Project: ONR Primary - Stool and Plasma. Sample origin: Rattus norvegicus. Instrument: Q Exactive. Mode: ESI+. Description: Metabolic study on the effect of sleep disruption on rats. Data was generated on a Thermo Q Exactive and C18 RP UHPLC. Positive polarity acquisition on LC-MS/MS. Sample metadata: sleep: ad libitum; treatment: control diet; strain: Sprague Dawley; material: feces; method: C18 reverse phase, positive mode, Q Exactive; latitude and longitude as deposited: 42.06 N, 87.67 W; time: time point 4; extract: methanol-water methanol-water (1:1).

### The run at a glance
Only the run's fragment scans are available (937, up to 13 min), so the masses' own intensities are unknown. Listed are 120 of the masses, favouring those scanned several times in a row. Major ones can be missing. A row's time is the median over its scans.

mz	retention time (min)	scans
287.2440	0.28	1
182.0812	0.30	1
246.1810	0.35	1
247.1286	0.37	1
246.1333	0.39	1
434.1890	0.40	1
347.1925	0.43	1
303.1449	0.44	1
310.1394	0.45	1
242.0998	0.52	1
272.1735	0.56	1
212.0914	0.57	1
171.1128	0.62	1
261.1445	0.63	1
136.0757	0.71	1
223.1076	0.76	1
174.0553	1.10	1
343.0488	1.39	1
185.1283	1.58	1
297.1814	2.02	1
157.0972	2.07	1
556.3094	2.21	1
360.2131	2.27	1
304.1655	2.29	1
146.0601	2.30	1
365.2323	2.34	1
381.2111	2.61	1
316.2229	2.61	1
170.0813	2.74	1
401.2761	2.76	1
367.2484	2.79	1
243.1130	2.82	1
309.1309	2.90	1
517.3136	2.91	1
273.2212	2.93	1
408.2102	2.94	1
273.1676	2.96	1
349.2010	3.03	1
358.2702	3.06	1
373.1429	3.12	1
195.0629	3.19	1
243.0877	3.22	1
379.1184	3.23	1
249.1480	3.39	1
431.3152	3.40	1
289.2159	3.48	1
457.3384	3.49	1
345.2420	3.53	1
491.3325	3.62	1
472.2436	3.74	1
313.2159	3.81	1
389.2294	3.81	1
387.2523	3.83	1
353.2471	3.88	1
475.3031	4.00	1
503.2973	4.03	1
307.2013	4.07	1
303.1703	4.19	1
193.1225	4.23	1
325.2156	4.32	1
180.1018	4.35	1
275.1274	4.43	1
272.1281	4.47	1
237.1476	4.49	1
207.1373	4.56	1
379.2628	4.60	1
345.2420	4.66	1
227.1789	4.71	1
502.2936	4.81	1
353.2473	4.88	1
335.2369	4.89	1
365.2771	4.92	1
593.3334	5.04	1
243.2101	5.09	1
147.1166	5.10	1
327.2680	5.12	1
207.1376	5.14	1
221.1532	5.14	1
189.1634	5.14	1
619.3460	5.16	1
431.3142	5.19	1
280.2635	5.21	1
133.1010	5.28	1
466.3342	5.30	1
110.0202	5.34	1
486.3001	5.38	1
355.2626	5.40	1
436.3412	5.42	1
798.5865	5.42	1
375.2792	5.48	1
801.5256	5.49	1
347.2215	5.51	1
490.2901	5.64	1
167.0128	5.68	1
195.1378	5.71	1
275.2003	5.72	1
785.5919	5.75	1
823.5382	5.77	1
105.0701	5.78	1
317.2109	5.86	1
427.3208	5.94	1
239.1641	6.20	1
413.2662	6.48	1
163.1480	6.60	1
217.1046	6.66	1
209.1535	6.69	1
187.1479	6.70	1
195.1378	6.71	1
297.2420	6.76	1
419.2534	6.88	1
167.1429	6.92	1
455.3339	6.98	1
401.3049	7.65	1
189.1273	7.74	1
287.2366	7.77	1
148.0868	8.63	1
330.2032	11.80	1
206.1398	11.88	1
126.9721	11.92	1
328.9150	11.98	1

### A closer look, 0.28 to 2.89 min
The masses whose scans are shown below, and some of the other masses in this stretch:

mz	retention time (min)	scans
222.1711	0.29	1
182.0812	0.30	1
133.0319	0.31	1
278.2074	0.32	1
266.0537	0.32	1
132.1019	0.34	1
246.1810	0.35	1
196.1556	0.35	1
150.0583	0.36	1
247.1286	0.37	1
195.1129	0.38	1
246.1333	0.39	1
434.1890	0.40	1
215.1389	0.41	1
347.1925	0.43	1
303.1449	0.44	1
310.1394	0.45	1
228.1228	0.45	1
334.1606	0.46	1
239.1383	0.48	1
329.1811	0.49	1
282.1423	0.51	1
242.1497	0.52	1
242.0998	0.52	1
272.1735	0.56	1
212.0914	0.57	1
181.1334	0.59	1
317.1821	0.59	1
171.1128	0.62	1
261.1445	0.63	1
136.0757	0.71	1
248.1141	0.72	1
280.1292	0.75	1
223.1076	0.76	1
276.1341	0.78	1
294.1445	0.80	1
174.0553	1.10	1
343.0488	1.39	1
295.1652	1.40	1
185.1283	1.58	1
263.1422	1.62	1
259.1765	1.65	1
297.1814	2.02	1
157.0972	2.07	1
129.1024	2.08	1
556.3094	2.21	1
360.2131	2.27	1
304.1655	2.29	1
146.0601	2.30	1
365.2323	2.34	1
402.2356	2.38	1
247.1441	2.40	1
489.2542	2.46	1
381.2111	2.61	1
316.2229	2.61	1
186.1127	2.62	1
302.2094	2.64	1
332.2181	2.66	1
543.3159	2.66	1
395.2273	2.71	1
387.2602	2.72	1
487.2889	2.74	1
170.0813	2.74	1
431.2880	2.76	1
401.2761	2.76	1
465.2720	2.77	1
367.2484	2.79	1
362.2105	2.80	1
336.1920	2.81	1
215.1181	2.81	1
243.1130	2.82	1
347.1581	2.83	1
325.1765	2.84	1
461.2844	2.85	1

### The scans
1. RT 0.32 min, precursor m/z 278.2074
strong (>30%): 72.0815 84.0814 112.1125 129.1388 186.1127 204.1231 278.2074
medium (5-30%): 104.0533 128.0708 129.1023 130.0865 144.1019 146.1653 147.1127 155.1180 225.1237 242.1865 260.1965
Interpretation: Ion C12H28N3O4+, likely [M+H]+ of C12H27N3O4; structure open. Estimated probability 0.92.

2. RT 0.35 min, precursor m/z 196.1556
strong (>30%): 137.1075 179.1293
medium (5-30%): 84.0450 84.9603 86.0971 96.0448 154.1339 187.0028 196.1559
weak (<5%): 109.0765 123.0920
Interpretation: Ion C9H18N5+, likely [M+H]+ of C9H17N5; structure open. Estimated probability 0.87.

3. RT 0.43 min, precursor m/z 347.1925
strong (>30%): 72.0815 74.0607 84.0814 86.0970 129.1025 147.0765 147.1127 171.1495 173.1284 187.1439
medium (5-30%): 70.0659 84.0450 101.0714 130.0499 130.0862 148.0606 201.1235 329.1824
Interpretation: Ion C14H27N4O6+, likely [M+H]+ of C14H26N4O6; structure open. Estimated probability 0.97.

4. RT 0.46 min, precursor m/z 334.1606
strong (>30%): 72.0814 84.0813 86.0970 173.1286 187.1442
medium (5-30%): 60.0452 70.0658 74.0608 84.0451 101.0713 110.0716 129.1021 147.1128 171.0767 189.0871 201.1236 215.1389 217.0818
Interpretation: Fragment formulas: 187.1442 C9H19N2O2+, 173.1286 C8H17N2O2+. Ion C13H24N3O7+, likely [M+H]+ of C13H23N3O7; structure open. Estimated probability 0.96.

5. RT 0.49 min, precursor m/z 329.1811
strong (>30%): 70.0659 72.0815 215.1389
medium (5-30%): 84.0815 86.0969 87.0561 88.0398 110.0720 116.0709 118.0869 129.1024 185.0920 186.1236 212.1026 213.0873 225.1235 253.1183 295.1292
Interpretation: Comes out with scan 3, and the two masses fit one molecule, C14H26N4O6, as [M+H]+ there and [M+H-H2O]+ here. The ion is then C14H25N4O5+.
Possible structures for C14H24N4O5 [M+H]+ (probability):
  0.14 Asn-Pro-Val, CC(C)C(NC(=O)C1CCCN1C(=O)C(N)CC(N)=O)C(=O)O
  0.86 none of these

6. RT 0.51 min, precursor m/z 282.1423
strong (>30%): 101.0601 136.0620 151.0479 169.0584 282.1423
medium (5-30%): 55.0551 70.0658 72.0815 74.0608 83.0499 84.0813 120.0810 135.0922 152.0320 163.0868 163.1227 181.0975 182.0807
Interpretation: Ion C11H21N3NaO4+, likely [M+Na]+ of C11H21N3O4; structure open. Estimated probability 0.90. Class: Carboxylic acids and derivatives. Another ion of the same compound would help confirm this.

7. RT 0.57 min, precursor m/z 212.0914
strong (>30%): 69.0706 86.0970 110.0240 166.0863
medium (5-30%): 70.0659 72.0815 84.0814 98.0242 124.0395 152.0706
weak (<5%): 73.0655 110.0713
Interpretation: Composition C10H14NO4+; not identified further. Estimated probability 1.00. Class: Carboxylic acids and derivatives.

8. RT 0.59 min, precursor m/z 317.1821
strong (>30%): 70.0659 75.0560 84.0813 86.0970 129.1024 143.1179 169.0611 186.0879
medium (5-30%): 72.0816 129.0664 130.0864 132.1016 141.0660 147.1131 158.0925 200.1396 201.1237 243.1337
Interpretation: Ion C13H25N4O5+, likely [M+H]+ of C13H24N4O5; structure open. Estimated probability 0.96.

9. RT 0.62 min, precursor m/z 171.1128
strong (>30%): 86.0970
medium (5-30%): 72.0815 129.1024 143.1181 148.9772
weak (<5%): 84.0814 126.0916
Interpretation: Peaks explained: 143.1181 C7H15N2O+, 129.1024 C6H13N2O+, 126.0916 C7H12NO+, 86.0970 C5H12N+, 84.0814 C5H10N+, 72.0815 C4H10N+. Level 3: related to the [M+H]+ ion of Gly-Ile, CCC(C)C(NC(=O)CN)C(=O)O, with -H2O (-18.0106 Da). 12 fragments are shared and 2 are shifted. Ion formula C8H15N2O2+. Probably water lost: an anhydro form, or an in-source dehydration ion of the same compound; the site is not known. The formula is firmer than the structure.

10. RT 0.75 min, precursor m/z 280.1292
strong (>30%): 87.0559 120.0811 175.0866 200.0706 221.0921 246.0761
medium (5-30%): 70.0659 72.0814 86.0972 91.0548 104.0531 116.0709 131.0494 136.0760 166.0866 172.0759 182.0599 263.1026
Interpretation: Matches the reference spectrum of asparaginyl-phenylalanine. Formula C13H17N3O4, ion [M+H]+, structure NC(=O)CC(N)C(=O)NC(Cc1ccccc1)C(=O)O.

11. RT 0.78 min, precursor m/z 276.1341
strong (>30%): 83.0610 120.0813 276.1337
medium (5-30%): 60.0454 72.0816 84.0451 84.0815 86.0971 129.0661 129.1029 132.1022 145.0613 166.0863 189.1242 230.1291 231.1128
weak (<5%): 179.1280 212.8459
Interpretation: Fragment formulas: 120.0813 C8H10N+, 83.0610 C4H7N2+. Composition C14H18N3O3+; not identified further. Estimated probability 0.90.

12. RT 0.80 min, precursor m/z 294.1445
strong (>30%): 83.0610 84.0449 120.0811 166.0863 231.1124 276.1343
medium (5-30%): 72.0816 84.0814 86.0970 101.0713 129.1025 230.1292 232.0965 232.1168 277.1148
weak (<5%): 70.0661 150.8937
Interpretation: Mass differences fit H2O to 276.1343, CH2O2 + H2O to 230.1292. Peaks explained: 276.1343 C14H18N3O3+, 166.0863 C9H12NO2+, 120.0811 C8H10N+, 84.0449 C4H6NO+. Tentatively Gln-Phe, NC(=O)CCC(N)C(=O)NC(Cc1ccccc1)C(=O)O or a related isomer (C14H19N3O4, [M+H]+). Estimated probability 0.69.

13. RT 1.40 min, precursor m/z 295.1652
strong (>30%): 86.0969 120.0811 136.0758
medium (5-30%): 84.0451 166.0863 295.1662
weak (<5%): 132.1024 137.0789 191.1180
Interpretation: Formula C15H22N2O4, ion [M+H]+. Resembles H-Tyr-Leu-OH (CC(C)CC(NC(=O)C(N)Cc1ccc(O)cc1)C(=O)O) but not peak for peak; possibly an isomer.

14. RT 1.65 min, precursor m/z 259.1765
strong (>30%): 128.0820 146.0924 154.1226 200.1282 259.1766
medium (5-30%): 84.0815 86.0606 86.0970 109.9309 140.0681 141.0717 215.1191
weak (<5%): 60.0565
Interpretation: Ion C11H23N4O3+, likely [M+H]+ of C11H22N4O3; structure open. Estimated probability 0.97.

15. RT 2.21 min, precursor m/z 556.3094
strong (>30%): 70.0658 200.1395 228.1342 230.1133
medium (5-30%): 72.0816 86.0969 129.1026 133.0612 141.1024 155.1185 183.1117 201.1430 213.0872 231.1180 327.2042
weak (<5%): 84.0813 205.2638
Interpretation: Fragment formulas: 230.1133 C9H16N3O4+, 200.1395 C9H18N3O2+, 70.0658 C4H8N+. Ion C24H42N7O8+, likely [M+H]+ of C24H41N7O8; structure open. Estimated probability 0.96.
Possible structures for C24H41N7O8 [M+H]+ (probability):
  0.12 CCC(C)C(NC(=O)C(N)CC(N)=O)C(=O)NC(C(=O)N1CCCC1C(=O)NC(CC(N)=O)C(=O)O)C(C)C (in silico)
  0.03 CC(C)CC(NC(=O)C(N)CC(N)=O)C(=O)NC(C(=O)N1CCCC1C(=O)NC(CC(N)=O)C(=O)O)C(C)C (in silico)
  0.85 none of these

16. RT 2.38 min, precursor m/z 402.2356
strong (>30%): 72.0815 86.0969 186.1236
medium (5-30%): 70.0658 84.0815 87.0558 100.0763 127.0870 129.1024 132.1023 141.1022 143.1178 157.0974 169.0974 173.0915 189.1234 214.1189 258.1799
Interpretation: Ion C17H32N5O6+, likely [M+H]+ of C17H31N5O6; structure open. Estimated probability 0.97. Class: Polypeptides.

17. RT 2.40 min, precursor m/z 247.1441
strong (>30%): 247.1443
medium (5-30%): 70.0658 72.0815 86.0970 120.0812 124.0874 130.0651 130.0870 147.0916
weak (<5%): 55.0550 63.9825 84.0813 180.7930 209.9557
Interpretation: Fragment formulas: 147.0916 C9H11N2+, 120.0812 C8H10N+, 86.0970 C5H12N+. Tentative composition C14H19N2O2+. Estimated probability 0.82.

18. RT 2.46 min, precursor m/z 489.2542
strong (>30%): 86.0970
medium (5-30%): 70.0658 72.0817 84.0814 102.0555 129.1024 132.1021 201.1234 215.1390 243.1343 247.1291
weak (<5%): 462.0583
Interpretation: Ion C21H37N4O9+, likely [M+H]+ of C21H36N4O9; structure open. Estimated probability 0.98.

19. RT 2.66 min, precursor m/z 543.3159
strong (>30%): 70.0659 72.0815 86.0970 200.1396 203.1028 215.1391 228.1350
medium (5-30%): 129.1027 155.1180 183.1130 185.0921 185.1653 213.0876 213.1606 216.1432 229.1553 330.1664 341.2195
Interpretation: Ion C24H43N6O8+, likely [M+H]+ of C24H42N6O8; structure open. Estimated probability 0.95.

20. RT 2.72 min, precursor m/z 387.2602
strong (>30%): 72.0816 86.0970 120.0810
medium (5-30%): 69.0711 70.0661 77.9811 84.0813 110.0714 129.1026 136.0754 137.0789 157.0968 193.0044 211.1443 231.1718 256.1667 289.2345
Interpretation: Ion C18H35N4O5+, likely [M+H]+ of C18H34N4O5; structure open. Estimated probability 0.97. Class: Polypeptides.
Possible structures for C18H34N4O5 [M+H]+ (probability):
  0.08 CCC(C)C(NC(=O)C(NC(=O)C(NC(=O)CN)C(C)C)C(C)C)C(=O)O (in silico)
  0.03 CC(C)CC(NC(=O)C(NC(=O)C(NC(=O)CN)C(C)C)C(C)C)C(=O)O (in silico)
  0.89 none of these

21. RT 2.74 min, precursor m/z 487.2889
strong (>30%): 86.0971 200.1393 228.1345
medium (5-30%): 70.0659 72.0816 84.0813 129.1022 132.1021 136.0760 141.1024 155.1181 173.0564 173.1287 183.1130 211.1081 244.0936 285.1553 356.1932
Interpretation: Small ions: 173.0564 C6H9N2O4+, 155.1181 C8H15N2O+, 136.0760 C8H10NO+, 132.1021 C6H14NO2+, 86.0971 C5H12N+.

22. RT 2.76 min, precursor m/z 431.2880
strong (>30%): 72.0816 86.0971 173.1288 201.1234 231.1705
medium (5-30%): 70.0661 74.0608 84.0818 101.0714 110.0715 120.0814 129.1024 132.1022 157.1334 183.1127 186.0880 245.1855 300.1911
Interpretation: Ion C20H39N4O6+, likely [M+H]+ of C20H38N4O6; structure open. Estimated probability 0.98.

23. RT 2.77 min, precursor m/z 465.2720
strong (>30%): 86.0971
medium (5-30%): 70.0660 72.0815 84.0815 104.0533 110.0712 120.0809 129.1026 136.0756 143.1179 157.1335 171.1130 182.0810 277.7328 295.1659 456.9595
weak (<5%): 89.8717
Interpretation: Ion C23H37N4O6+, likely [M+H]+ of C23H36N4O6; structure open. Estimated probability 0.95.

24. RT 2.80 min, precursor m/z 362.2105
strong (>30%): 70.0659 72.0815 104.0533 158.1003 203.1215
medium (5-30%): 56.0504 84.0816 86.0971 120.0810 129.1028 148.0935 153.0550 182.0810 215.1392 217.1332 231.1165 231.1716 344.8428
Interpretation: Ion C16H32N3O4S+, likely [M+H]+ of C16H31N3O4S; structure open. Estimated probability 0.96.

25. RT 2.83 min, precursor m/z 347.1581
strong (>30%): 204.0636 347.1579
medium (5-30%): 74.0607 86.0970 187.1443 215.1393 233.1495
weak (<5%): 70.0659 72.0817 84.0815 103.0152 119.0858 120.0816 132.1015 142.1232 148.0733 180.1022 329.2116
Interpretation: Small ions: 142.1232 C8H16NO+, 120.0816 C8H10N+, 86.0970 C5H12N+, 84.0815 C5H10N+, 74.0607 C3H8NO+.

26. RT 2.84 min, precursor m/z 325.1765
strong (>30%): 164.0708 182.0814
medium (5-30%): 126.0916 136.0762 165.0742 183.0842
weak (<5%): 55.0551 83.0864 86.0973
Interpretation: Small ions: 136.0762 C8H10NO+, 126.0916 C7H12NO+. Candidate ion formulas, none certain: C16H25N2O5+, score 0.16.

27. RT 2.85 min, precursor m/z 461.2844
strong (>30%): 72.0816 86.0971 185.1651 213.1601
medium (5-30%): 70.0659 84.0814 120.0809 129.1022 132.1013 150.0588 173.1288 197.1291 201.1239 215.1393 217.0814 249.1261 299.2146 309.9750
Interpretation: Small ions: 173.1288 C8H17N2O2+, 129.1022 C6H13N2O+, 120.0809 C8H10N+, 86.0971 C5H12N+, 70.0659 C4H8N+.

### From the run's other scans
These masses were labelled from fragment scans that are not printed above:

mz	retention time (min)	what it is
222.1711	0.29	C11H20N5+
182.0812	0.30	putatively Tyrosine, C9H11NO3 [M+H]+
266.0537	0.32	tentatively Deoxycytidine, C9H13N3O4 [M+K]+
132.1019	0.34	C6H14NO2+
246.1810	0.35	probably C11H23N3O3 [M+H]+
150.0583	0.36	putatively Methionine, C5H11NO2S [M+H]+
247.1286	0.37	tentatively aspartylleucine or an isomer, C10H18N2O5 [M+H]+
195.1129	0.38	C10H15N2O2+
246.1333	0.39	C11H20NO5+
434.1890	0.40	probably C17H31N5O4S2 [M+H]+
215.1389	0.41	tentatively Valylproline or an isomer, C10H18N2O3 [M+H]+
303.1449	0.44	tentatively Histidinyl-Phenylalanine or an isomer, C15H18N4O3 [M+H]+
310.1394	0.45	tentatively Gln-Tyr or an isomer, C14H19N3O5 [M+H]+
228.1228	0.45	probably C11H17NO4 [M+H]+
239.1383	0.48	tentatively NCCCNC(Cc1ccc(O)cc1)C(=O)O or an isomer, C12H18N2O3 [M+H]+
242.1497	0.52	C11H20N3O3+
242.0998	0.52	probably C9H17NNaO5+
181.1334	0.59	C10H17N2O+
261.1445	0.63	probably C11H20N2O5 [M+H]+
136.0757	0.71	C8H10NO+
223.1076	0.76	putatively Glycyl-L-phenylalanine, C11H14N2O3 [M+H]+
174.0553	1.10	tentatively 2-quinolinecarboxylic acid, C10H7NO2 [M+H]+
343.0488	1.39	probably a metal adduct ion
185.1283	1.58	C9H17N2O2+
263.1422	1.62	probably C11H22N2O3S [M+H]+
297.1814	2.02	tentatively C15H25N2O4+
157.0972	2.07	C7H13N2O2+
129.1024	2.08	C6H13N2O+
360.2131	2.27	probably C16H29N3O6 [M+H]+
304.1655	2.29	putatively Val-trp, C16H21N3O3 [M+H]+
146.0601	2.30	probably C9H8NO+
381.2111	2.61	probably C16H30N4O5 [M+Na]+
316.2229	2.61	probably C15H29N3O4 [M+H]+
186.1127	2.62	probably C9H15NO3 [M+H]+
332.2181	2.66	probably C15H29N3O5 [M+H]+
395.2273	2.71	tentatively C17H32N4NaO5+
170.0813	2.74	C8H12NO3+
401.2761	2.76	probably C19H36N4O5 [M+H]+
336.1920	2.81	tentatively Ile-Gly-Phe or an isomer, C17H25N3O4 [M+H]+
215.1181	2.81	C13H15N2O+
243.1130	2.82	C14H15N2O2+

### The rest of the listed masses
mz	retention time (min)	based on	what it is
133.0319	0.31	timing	probably [M+H-NH3]+ of the molecule that gives 150.0583 (putatively Methionine)
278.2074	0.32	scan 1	probably C12H27N3O4 [M+H]+
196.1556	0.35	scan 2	probably C9H17N5 [M+H]+
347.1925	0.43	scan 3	probably C14H26N4O6 [M+H]+
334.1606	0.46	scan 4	probably C13H23N3O7 [M+H]+
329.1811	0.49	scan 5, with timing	probably [M+H-H2O]+ of the molecule that gives 347.1925 (C14H26N4O6)
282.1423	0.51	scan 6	probably C11H21N3O4 [M+Na]+
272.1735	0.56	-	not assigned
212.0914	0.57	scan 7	C10H14NO4+
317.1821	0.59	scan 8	probably C13H24N4O5 [M+H]+
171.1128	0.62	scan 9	C8H15N2O2+
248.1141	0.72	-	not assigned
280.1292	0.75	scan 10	putatively asparaginyl-phenylalanine, C13H17N3O4 [M+H]+
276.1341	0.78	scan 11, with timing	probably [M+H-H2O]+ of the molecule that gives 294.1445 (tentatively Gln-Phe or an isomer)
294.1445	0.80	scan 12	tentatively Gln-Phe or an isomer, C14H19N3O4 [M+H]+
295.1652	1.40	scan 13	tentatively H-Tyr-Leu-OH or an isomer, C15H22N2O4 [M+H]+
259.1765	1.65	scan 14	probably C11H22N4O3 [M+H]+
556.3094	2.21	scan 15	probably C24H41N7O8 [M+H]+
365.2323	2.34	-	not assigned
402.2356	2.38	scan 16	probably C17H31N5O6 [M+H]+
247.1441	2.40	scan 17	tentatively C14H19N2O2+
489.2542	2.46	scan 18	probably C21H36N4O9 [M+H]+
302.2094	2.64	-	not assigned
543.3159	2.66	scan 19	probably C24H42N6O8 [M+H]+
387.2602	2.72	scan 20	probably C18H34N4O5 [M+H]+
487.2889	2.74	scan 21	not assigned
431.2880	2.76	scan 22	probably C20H38N4O6 [M+H]+
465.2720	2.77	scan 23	probably C23H36N4O6 [M+H]+
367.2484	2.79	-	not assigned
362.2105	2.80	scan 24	probably C16H31N3O4S [M+H]+
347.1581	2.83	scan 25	not assigned
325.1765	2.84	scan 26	not assigned
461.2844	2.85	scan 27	not assigned

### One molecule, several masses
- At 0.36 min, 2 masses probably come from one molecule, putatively Methionine (C5H11NO2S): 150.0583 [M+H]+ and 133.0319 [M+H-NH3]+.
- At 0.43 min, 2 masses probably come from one molecule, C14H26N4O6: 347.1925 [M+H]+ and 329.1811 [M+H-H2O]+.
- At 0.80 min, 2 masses probably come from one molecule, tentatively Gln-Phe or an isomer (C14H19N3O4): 294.1445 [M+H]+ and 276.1341 [M+H-H2O]+.